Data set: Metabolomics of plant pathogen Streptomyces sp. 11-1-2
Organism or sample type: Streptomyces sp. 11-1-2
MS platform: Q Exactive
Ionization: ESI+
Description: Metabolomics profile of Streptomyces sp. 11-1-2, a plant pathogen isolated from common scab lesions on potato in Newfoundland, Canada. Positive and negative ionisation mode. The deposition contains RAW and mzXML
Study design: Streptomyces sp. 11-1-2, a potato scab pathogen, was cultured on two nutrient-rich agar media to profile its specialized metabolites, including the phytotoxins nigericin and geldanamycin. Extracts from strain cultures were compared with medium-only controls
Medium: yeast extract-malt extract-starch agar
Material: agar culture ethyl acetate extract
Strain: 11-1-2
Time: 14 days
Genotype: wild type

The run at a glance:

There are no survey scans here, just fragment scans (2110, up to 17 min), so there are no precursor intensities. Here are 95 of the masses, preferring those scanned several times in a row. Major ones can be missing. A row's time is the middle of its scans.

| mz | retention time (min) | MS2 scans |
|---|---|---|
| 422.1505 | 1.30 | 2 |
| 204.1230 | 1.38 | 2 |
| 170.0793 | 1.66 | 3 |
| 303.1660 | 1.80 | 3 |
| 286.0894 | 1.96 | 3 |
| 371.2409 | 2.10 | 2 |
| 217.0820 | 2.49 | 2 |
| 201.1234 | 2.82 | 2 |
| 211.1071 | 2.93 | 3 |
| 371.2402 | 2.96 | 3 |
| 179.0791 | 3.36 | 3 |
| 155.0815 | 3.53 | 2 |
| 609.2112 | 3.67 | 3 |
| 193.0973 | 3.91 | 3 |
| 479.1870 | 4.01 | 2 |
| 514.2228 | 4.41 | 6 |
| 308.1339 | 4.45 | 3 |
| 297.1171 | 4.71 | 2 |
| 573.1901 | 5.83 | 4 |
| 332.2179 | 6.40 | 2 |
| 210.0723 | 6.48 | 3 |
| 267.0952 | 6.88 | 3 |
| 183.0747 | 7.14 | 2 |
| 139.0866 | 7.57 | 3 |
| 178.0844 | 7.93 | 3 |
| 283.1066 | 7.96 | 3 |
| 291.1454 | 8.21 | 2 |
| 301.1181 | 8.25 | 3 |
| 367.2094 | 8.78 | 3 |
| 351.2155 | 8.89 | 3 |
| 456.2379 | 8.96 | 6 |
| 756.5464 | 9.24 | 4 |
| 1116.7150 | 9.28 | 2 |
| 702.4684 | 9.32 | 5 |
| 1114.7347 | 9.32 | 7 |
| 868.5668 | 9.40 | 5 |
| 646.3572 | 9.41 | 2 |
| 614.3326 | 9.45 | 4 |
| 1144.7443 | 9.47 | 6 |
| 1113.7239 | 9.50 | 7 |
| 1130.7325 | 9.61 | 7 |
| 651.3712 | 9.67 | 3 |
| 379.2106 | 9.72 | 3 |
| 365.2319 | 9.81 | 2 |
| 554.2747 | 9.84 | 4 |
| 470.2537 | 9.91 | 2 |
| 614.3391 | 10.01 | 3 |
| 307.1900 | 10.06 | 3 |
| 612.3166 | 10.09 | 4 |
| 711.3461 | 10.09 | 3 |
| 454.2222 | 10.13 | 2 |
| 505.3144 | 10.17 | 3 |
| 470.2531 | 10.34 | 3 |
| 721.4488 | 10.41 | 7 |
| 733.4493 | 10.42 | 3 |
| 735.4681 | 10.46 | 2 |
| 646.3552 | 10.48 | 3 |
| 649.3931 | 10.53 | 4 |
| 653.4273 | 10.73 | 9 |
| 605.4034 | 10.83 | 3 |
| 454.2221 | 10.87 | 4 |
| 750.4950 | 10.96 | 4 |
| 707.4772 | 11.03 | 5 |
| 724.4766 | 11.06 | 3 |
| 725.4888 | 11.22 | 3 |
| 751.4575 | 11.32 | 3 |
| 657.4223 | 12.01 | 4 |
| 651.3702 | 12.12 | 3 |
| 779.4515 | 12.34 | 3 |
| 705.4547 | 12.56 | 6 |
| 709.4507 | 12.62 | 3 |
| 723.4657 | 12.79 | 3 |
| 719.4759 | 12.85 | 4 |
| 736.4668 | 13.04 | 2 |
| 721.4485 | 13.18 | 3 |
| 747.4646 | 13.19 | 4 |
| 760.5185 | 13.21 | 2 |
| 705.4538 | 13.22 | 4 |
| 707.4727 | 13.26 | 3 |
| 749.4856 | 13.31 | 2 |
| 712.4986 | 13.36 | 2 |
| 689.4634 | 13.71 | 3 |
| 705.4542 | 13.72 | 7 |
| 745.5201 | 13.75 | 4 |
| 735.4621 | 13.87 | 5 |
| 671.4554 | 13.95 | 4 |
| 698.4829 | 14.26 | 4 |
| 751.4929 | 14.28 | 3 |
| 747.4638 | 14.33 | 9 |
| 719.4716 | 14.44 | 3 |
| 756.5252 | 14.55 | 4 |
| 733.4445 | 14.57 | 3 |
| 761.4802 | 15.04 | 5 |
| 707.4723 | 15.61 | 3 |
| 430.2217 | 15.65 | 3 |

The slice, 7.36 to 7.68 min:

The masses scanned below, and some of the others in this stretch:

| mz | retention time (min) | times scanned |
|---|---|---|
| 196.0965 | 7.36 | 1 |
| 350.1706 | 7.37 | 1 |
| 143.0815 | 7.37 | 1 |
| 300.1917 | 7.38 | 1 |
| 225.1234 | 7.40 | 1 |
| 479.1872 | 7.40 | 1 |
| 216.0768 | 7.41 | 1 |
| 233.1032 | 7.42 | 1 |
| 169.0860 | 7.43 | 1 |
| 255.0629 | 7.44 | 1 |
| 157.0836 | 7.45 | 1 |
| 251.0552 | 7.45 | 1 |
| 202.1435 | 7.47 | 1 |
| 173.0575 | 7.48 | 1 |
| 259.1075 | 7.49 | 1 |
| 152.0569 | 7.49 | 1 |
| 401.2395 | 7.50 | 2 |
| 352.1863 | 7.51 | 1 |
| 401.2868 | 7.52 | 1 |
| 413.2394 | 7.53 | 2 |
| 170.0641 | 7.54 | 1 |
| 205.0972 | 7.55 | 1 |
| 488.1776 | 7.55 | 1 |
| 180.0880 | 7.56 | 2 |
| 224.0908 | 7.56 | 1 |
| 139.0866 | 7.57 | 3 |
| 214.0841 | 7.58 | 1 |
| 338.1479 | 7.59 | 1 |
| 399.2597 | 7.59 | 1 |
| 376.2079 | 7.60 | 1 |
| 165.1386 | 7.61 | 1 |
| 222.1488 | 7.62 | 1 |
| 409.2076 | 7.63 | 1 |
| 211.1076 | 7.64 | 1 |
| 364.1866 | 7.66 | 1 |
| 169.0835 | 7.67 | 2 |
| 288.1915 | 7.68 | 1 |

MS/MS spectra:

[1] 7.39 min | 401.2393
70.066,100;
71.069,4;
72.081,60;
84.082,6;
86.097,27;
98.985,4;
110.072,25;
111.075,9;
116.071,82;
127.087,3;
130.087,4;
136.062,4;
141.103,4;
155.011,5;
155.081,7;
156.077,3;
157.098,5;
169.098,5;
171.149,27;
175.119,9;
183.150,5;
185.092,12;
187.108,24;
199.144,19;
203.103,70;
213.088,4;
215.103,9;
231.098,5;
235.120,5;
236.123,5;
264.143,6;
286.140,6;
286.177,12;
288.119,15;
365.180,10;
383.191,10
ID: Likely formula C18H32N4O6 ([M+H]+, ion C18H33N4O6+). (p = 1.00).
Possible structures for C18H32N4O6 [M+H]+ (probability):
- CC(C)C(N)C(=O)NC(C(=O)NC(CO)C(=O)N1CCCC1C(=O)O)C(C)C (in silico): 0.19
- something else: 0.81
Annotated peaks:
- m/z 70.066 C4H8N+
- m/z 72.081 C4H10N+
- m/z 84.082 C5H10N+
- m/z 86.097 C5H12N+
- m/z 110.072 C5H8N3+
- m/z 116.071 C5H10NO2+
- m/z 155.081 C7H11N2O2+
- m/z 157.098 C7H13N2O2+
- m/z 169.098 C8H13N2O2+
- m/z 171.149 C9H19N2O+
- m/z 175.119 C6H15N4O2+
- m/z 183.150 C10H19N2O+
- m/z 185.092 C8H13N2O3+
- m/z 187.108 C8H15N2O3+
- m/z 199.144 C10H19N2O2+
- m/z 203.103 C8H15N2O4+
- m/z 215.103 C9H15N2O4+
- m/z 231.098 C9H15N2O5+
- m/z 286.140 C12H20N3O5+
- m/z 286.177 C13H24N3O4+
- m/z 288.119 C11H18N3O6+

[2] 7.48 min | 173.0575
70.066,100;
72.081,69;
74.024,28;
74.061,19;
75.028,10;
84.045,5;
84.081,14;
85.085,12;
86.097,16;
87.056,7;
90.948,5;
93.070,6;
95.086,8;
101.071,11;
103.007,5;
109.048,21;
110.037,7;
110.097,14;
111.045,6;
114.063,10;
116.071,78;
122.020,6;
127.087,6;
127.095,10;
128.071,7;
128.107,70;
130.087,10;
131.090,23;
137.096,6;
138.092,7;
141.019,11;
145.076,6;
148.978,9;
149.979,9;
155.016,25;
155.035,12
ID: By mass alone: 141.019 C6H5O4+, 111.045 C6H7O2+, 101.071 C4H9N2O+, 93.070 C7H9+, 87.056 C3H7N2O+, 84.081 C5H10N+. No formula scored well. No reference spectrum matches.

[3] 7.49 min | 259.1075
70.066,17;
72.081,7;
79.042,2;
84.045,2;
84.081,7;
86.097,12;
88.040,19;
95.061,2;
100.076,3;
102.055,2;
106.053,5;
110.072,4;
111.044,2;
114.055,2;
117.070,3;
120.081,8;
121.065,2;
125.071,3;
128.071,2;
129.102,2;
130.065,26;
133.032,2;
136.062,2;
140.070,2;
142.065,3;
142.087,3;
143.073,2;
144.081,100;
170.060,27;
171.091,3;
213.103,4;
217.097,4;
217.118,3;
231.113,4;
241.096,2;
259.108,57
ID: The ion is C14H15N2O3+. (p = 0.99).
Annotated peaks:
- m/z 70.066 C4H8N+
- m/z 72.081 C4H10N+
- m/z 84.081 C5H10N+
- m/z 88.040 C3H6NO2+
- m/z 120.081 C8H10N+
- m/z 130.065 C9H8N+
- m/z 144.081 C10H10N+
- m/z 170.060 C11H8NO+ loss of C3H7NO2
- m/z 213.103 C13H13N2O+ loss of CH2O2
- m/z 217.097 C12H13N2O2+ loss of C2H2O
- m/z 259.108 C14H15N2O3+ (precursor)

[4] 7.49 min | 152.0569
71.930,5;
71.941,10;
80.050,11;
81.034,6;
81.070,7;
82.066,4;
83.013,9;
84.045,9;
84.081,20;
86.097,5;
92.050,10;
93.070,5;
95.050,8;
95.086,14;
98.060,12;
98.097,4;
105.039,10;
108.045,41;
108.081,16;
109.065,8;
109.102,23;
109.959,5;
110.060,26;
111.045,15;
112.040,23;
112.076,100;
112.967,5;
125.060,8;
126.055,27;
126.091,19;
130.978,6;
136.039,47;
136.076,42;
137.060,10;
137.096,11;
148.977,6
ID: Tentative composition C5H6N5O+. The call may need more than this one scan. Much of the strong signal is not assigned to this ion.

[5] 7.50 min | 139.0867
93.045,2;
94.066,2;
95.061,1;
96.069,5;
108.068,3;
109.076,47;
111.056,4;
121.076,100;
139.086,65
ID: Likely formula C7H10N2O ([M+H]+, ion C7H11N2O+). (p = 0.93).
Possible structures for C7H10N2O [M+H]+ (probability):
- 2-(3-methylpyrazin-2-yl)ethanol, Cc1nccnc1CCO: 0.30
- 2-(6-methylpyrazin-2-yl)ethanol, Cc1cncc(CCO)n1: 0.21
- 2-(5-methylpyrazin-2-yl)ethanol, Cc1cnc(CCO)cn1: 0.05
- 3-(2-methyl-1H-imidazol-5-yl)prop-2-en-1-ol, Cc1ncc(C=CCO)[nH]1: 0.03
- something else: 0.41
Annotated peaks:
- m/z 109.076 C6H9N2+ loss of CH2O
- m/z 121.076 C7H9N2+ loss of H2O
- m/z 139.086 C7H11N2O+ (precursor)

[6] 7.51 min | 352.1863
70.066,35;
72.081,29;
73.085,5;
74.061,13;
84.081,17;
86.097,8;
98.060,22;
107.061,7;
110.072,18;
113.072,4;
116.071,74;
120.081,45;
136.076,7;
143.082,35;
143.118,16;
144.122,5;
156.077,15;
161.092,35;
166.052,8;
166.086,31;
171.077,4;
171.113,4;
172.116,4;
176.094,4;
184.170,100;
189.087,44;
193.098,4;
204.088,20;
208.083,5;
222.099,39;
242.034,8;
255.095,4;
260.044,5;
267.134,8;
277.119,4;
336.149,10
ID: Likely formula C17H25N3O5 ([M+H]+, ion C17H26N3O5+). (p = 0.77).
Annotated peaks:
- m/z 70.066 C4H8N+
- m/z 72.081 C4H10N+
- m/z 74.061 C3H8NO+
- m/z 84.081 C5H10N+
- m/z 86.097 C5H12N+
- m/z 98.060 C5H8NO+
- m/z 107.061 C6H7N2+
- m/z 110.072 C5H8N3+
- m/z 113.072 C5H9N2O+
- m/z 116.071 C5H10NO2+
- m/z 120.081 C8H10N+
- m/z 136.076 C8H10NO+
- m/z 143.082 C6H11N2O2+
- m/z 143.118 C7H15N2O+
- m/z 156.077 C6H10N3O2+
- m/z 161.092 C6H13N2O3+
- m/z 166.086 C9H12NO2+
- m/z 171.077 C7H11N2O3+
- m/z 171.113 C8H15N2O2+
- m/z 184.170 C11H22NO+
- m/z 189.087 C7H13N2O4+
- m/z 193.098 C10H13N2O2+
- m/z 267.134 C13H19N2O4+ loss of C4H7NO
- m/z 277.119 C14H17N2O4+ loss of C3H9NO

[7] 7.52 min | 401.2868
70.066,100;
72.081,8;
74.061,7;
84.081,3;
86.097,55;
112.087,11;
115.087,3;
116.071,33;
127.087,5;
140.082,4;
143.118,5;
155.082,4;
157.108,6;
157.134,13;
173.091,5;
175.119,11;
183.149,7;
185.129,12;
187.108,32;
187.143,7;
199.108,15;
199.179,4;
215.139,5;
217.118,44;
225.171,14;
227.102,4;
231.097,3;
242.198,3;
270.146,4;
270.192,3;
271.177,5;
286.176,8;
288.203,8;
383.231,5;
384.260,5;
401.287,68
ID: Likely formula C18H36N6O4 ([M+H]+, ion C18H37N6O4+). (p = 0.95). Class: Polypeptides.
Annotated peaks:
- m/z 70.066 C4H8N+
- m/z 72.081 C4H10N+
- m/z 74.061 C3H8NO+
- m/z 86.097 C5H12N+
- m/z 112.087 C5H10N3+
- m/z 116.071 C5H10NO2+
- m/z 127.087 C6H11N2O+
- m/z 140.082 C6H10N3O+
- m/z 143.118 C7H15N2O+
- m/z 157.108 C6H13N4O+
- m/z 157.134 C8H17N2O+
- m/z 173.091 C7H13N2O3+
- m/z 175.119 C6H15N4O2+
- m/z 183.149 C10H19N2O+
- m/z 185.129 C9H17N2O2+
- m/z 187.108 C8H15N2O3+
- m/z 199.108 C9H15N2O3+
- m/z 215.139 C10H19N2O3+
- m/z 217.118 C9H17N2O4+
- m/z 225.171 C11H21N4O+
- m/z 271.177 C12H23N4O3+
- m/z 286.176 C13H24N3O4+
- m/z 288.203 C12H26N5O3+
- m/z 384.260 C18H34N5O4+ loss of NH3
- m/z 401.287 C18H37N6O4+ (precursor)

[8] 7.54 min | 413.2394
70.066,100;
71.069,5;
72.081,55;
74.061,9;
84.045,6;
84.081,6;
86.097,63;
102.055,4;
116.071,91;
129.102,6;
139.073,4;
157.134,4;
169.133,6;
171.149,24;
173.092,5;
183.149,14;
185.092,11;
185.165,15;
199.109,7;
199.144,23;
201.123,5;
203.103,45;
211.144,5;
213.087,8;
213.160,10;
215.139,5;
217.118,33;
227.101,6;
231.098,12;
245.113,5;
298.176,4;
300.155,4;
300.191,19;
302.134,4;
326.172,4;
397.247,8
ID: Likely formula C19H32N4O6 ([M+H]+, ion C19H33N4O6+). (p = 0.78).
Annotated peaks:
- m/z 70.066 C4H8N+
- m/z 72.081 C4H10N+
- m/z 74.061 C3H8NO+
- m/z 84.045 C4H6NO+
- m/z 84.081 C5H10N+
- m/z 86.097 C5H12N+
- m/z 102.055 C4H8NO2+
- m/z 116.071 C5H10NO2+
- m/z 129.102 C6H13N2O+
- m/z 169.133 C9H17N2O+
- m/z 171.149 C9H19N2O+
- m/z 173.092 C7H13N2O3+
- m/z 183.149 C10H19N2O+
- m/z 185.092 C8H13N2O3+
- m/z 185.165 C10H21N2O+
- m/z 199.109 C9H15N2O3+
- m/z 199.144 C10H19N2O2+
- m/z 201.123 C9H17N2O3+
- m/z 203.103 C8H15N2O4+
- m/z 211.144 C11H19N2O2+
- m/z 213.087 C9H13N2O4+
- m/z 213.160 C11H21N2O2+
- m/z 215.139 C10H19N2O3+
- m/z 217.118 C9H17N2O4+
- m/z 231.098 C9H15N2O5+
- m/z 245.113 C10H17N2O5+
- m/z 298.176 C14H24N3O4+

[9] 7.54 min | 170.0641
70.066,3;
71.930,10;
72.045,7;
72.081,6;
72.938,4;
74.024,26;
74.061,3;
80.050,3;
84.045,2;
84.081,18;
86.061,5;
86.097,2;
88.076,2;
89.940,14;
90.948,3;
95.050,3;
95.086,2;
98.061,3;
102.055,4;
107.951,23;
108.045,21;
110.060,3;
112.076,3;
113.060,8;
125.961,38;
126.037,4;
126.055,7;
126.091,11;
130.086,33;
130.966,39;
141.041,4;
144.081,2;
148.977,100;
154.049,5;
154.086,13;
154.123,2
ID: By mass alone: 108.045 C6H6NO+, 86.061 C4H8NO+, 84.081 C5H10N+. Commonly read as 84.081 (lysine or pipecolate immonium), though other structures fit. No formula scored well. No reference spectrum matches.

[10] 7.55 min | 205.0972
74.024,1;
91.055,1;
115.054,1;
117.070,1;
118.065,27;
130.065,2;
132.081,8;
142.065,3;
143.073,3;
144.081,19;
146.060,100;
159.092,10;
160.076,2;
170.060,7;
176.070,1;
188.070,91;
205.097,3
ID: [M+H]+, C11H12N2O2, NC(Cc1c[nH]c2ccccc12)C(=O)O, Tryptophan [level 2] Ambiguous: O=C(O)CNCc1c[nH]c2ccccc12 fits too. Belongs to Indoles and derivatives.
Annotated peaks:
- m/z 74.024 C2H4NO2+
- m/z 91.055 C7H7+
- m/z 115.054 C9H7+ loss of C2H6N2O2
- m/z 117.070 C9H9+ loss of C2H4N2O2
- m/z 118.065 C8H8N+ loss of C3H5NO2
- m/z 130.065 C9H8N+ loss of C2H5NO2
- m/z 132.081 C9H10N+ loss of C2H3NO2
- m/z 142.065 C10H8N+ loss of CH5NO2
- m/z 144.081 C10H10N+ loss of CH3NO2
- m/z 146.060 C9H8NO+ loss of C2H5NO
- m/z 159.092 C10H11N2+ loss of CH2O2
- m/z 160.076 C10H10NO+ loss of CH3NO
- m/z 170.060 C11H8NO+ loss of H2O + NH3
- m/z 188.070 C11H10NO2+ loss of NH3
- m/z 205.097 C11H13N2O2+ (precursor)

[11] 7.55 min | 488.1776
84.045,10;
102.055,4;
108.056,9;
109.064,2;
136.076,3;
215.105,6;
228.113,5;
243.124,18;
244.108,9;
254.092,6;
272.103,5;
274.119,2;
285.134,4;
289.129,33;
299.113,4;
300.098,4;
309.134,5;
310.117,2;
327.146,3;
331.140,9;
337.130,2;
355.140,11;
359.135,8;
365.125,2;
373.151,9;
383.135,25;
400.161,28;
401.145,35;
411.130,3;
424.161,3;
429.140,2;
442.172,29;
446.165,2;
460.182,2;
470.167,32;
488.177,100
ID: Tentative composition C22H26N5O8+. (p = 0.77).
Annotated peaks:
- m/z 84.045 C4H6NO+
- m/z 102.055 C4H8NO2+
- m/z 108.056 C5H6N3+
- m/z 136.076 C8H10NO+
- m/z 215.105 C12H13N3O+•
- m/z 228.113 C13H14N3O+
- m/z 244.108 C13H14N3O2+
- m/z 254.092 C14H12N3O2+
- m/z 272.103 C14H14N3O3+
- m/z 274.119 C14H16N3O3+
- m/z 300.098 C15H14N3O4+
- m/z 327.146 C17H19N4O3+
- m/z 331.140 C16H19N4O4+
- m/z 337.130 C18H17N4O3+
- m/z 359.135 C17H19N4O5+
- m/z 373.151 C18H21N4O5+
- m/z 383.135 C19H19N4O5+
- m/z 400.161 C19H22N5O5+ loss of C3H4O3
- m/z 401.145 C19H21N4O6+ loss of C3H5NO2
- m/z 411.130 C20H19N4O6+ loss of C2H7NO2
- m/z 424.161 C21H22N5O5+ loss of CH2O2 + H2O
- m/z 429.140 C20H21N4O7+ loss of C2H5NO
- m/z 442.172 C21H24N5O6+ loss of CH2O2
- m/z 460.182 C21H26N5O7+ loss of CO
- m/z 470.167 C22H24N5O7+ loss of H2O
- m/z 488.177 C22H26N5O8+ (precursor)

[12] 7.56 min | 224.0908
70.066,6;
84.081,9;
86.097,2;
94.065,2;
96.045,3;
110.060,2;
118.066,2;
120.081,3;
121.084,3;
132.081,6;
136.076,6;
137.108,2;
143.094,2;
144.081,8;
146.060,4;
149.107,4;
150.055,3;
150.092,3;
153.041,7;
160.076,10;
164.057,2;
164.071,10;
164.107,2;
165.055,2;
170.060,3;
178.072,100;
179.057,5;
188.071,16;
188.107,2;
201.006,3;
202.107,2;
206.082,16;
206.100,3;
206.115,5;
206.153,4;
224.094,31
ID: Tentative composition C11H14NO4+. A better scan would help confirm this.

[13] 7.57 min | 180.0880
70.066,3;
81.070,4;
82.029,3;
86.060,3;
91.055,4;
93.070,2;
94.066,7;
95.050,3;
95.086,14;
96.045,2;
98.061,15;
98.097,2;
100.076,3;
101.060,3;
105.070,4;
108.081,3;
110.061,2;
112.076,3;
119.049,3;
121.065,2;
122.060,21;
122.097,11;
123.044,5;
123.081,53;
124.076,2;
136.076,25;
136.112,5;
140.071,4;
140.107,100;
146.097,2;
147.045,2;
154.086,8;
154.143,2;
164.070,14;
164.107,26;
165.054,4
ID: By mass alone: 136.076 C8H10NO+, 123.081 C8H11O+, 123.044 C7H7O2+, 122.097 C8H12N+, 122.060 C7H8NO+. Commonly read as 136.076 (tyrosine immonium), though other structures fit. No formula scored well. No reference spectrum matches.

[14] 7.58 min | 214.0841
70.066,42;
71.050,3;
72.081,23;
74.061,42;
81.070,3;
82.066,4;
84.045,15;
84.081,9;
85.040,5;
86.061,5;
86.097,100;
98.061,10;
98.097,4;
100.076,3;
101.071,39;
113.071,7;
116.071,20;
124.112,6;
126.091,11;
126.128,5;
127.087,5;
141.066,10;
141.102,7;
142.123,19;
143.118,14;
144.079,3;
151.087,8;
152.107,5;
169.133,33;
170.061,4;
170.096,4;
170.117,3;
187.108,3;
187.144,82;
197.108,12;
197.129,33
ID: Tentative composition C11H13NNaO2+. Another ion of the same compound would help confirm this.

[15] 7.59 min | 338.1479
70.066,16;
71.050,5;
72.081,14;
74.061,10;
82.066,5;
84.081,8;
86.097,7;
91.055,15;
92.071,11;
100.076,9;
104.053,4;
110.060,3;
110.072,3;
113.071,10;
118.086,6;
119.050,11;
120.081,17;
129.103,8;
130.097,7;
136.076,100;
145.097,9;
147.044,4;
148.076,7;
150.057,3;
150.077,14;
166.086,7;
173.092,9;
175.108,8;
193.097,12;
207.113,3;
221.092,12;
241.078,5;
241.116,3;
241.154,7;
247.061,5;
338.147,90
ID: By mass alone: 173.092 C7H13N2O3+, 150.077 C6H8N5+, 145.097 C6H13N2O2+, 136.076 C8H10NO+, 130.097 C5H12N3O+, 129.103 C6H13N2O+, 120.081 C8H10N+, 118.086 C5H12NO2+, 113.071 C5H9N2O+, 100.076 C5H10NO+, 92.071 C3H10NO2+, 91.055 C7H7+, 86.097 C5H12N+. Commonly read as 136.076 (tyrosine immonium), 120.081 (phenylalanine immonium), though other structures fit. No formula scored well. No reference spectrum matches.

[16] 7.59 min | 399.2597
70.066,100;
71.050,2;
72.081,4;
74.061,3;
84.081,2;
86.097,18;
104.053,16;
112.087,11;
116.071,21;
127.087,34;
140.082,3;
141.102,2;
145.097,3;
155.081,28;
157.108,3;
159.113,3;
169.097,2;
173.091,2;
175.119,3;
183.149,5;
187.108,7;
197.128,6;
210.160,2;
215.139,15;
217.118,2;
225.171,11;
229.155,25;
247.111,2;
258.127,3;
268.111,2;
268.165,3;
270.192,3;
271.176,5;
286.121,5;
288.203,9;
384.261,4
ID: Likely formula C19H34N4O5 ([M+H]+, ion C19H35N4O5+). (p = 0.76).
Annotated peaks:
- m/z 70.066 C4H8N+
- m/z 86.097 C5H12N+
- m/z 112.087 C5H10N3+
- m/z 116.071 C5H10NO2+
- m/z 127.087 C6H11N2O+
- m/z 155.081 C7H11N2O2+
- m/z 183.149 C10H19N2O+
- m/z 187.108 C8H15N2O3+
- m/z 197.128 C10H17N2O2+
- m/z 215.139 C10H19N2O3+
- m/z 225.171 C11H21N4O+
- m/z 229.155 C11H21N2O3+
- m/z 271.176 C12H23N4O3+

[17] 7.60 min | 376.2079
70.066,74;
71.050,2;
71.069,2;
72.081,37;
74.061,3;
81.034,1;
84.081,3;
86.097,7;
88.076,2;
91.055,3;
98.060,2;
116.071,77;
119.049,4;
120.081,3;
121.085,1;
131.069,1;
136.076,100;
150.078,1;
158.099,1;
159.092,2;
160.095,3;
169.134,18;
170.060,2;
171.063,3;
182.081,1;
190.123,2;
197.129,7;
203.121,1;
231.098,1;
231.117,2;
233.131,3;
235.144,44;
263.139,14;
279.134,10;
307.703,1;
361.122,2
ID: Tentative composition C16H30N3O7+. Another ion of the same compound would help confirm this. (p = 0.62).
Annotated peaks:
- m/z 70.066 C4H8N+
- m/z 72.081 C4H10N+
- m/z 86.097 C5H12N+
- m/z 116.071 C5H10NO2+
- m/z 136.076 C8H10NO+
- m/z 169.134 C9H17N2O+
- m/z 197.129 C10H17N2O2+
- m/z 235.144 C13H19N2O2+
- m/z 263.139 C14H19N2O3+
- m/z 279.134 C14H19N2O4+

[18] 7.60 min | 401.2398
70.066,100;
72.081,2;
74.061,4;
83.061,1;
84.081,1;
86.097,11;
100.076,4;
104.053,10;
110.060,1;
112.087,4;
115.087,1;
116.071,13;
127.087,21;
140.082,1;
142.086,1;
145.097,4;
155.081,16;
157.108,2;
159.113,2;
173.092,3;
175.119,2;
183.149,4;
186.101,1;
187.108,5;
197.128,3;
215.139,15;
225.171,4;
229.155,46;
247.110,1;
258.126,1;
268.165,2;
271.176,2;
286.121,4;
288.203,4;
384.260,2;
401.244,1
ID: Likely formula C18H32N4O6 ([M+H]+, ion C18H33N4O6+). (p = 0.93).
Annotated peaks:
- m/z 70.066 C4H8N+
- m/z 86.097 C5H12N+
- m/z 100.076 C5H10NO+
- m/z 116.071 C5H10NO2+
- m/z 127.087 C6H11N2O+
- m/z 145.097 C6H13N2O2+
- m/z 155.081 C7H11N2O2+
- m/z 187.108 C8H15N2O3+
- m/z 215.139 C10H19N2O3+
- m/z 225.171 C11H21N4O+
- m/z 229.155 C11H21N2O3+
- m/z 401.244 C18H33N4O6+ (precursor)

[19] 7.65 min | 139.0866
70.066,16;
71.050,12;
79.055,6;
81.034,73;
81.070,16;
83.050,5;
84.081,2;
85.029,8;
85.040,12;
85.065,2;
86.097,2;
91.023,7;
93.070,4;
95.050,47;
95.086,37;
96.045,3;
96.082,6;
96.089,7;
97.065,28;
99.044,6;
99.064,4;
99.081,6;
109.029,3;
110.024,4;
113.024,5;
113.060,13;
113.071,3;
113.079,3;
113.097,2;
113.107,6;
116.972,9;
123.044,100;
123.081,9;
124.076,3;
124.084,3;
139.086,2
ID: The ion is C7H11N2O+. (p = 0.96).
Annotated peaks:
- m/z 70.066 C4H8N+ loss of C3H3NO
- m/z 71.050 C4H7O+ loss of C3H4N2
- m/z 79.055 C6H7+ loss of CH4N2O
- m/z 81.034 C5H5O+ loss of C2H6N2
- m/z 81.070 C6H9+ loss of CH2N2O
- m/z 83.050 C5H7O+ loss of C2H4N2
- m/z 85.040 C3H5N2O+ loss of C4H6
- m/z 95.050 C6H7O+ loss of CH4N2
- m/z 96.082 C6H10N+ loss of HNCO
- m/z 97.065 C6H9O+ loss of CH2N2
- m/z 99.081 C6H11O+ loss of CN2
- m/z 139.086 C7H11N2O+ (precursor)

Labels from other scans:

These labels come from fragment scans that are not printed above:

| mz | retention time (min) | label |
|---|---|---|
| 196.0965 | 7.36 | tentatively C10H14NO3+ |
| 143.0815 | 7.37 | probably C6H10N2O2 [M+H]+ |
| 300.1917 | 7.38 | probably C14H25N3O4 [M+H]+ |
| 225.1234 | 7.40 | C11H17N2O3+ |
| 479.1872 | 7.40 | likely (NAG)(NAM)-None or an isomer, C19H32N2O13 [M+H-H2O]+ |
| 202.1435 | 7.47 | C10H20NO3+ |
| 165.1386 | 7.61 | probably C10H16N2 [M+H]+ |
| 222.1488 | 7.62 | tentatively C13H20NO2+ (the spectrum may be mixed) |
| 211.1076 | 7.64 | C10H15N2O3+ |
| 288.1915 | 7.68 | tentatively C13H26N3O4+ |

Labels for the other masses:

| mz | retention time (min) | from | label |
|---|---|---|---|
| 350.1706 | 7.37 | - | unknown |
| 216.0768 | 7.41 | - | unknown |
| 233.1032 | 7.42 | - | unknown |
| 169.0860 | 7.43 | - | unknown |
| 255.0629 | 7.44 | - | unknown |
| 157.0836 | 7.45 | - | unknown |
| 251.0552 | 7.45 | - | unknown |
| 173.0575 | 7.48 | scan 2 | unknown |
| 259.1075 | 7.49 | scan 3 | C14H15N2O3+ |
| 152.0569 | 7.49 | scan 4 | tentatively C5H6N5O+ (the spectrum may be mixed) |
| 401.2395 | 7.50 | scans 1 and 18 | probably C18H32N4O6 [M+H]+ |
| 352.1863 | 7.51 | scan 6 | probably C17H25N3O5 [M+H]+ |
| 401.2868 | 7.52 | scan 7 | probably C18H36N6O4 [M+H]+ |
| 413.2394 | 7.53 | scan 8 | probably C19H32N4O6 [M+H]+ |
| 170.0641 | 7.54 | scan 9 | unknown |
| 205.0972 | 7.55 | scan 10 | putatively Tryptophan or an isomer, C11H12N2O2 [M+H]+ |
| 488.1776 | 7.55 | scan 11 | tentatively C22H26N5O8+ |
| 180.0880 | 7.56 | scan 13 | unknown |
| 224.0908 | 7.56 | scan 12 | tentatively C11H14NO4+ |
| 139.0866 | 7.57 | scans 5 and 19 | probably C7H10N2O [M+H]+ |
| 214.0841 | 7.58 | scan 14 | tentatively C11H13NNaO2+ |
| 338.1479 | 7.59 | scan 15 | unknown |
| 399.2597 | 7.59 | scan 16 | probably C19H34N4O5 [M+H]+ |
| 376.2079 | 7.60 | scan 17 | tentatively C16H30N3O7+ |
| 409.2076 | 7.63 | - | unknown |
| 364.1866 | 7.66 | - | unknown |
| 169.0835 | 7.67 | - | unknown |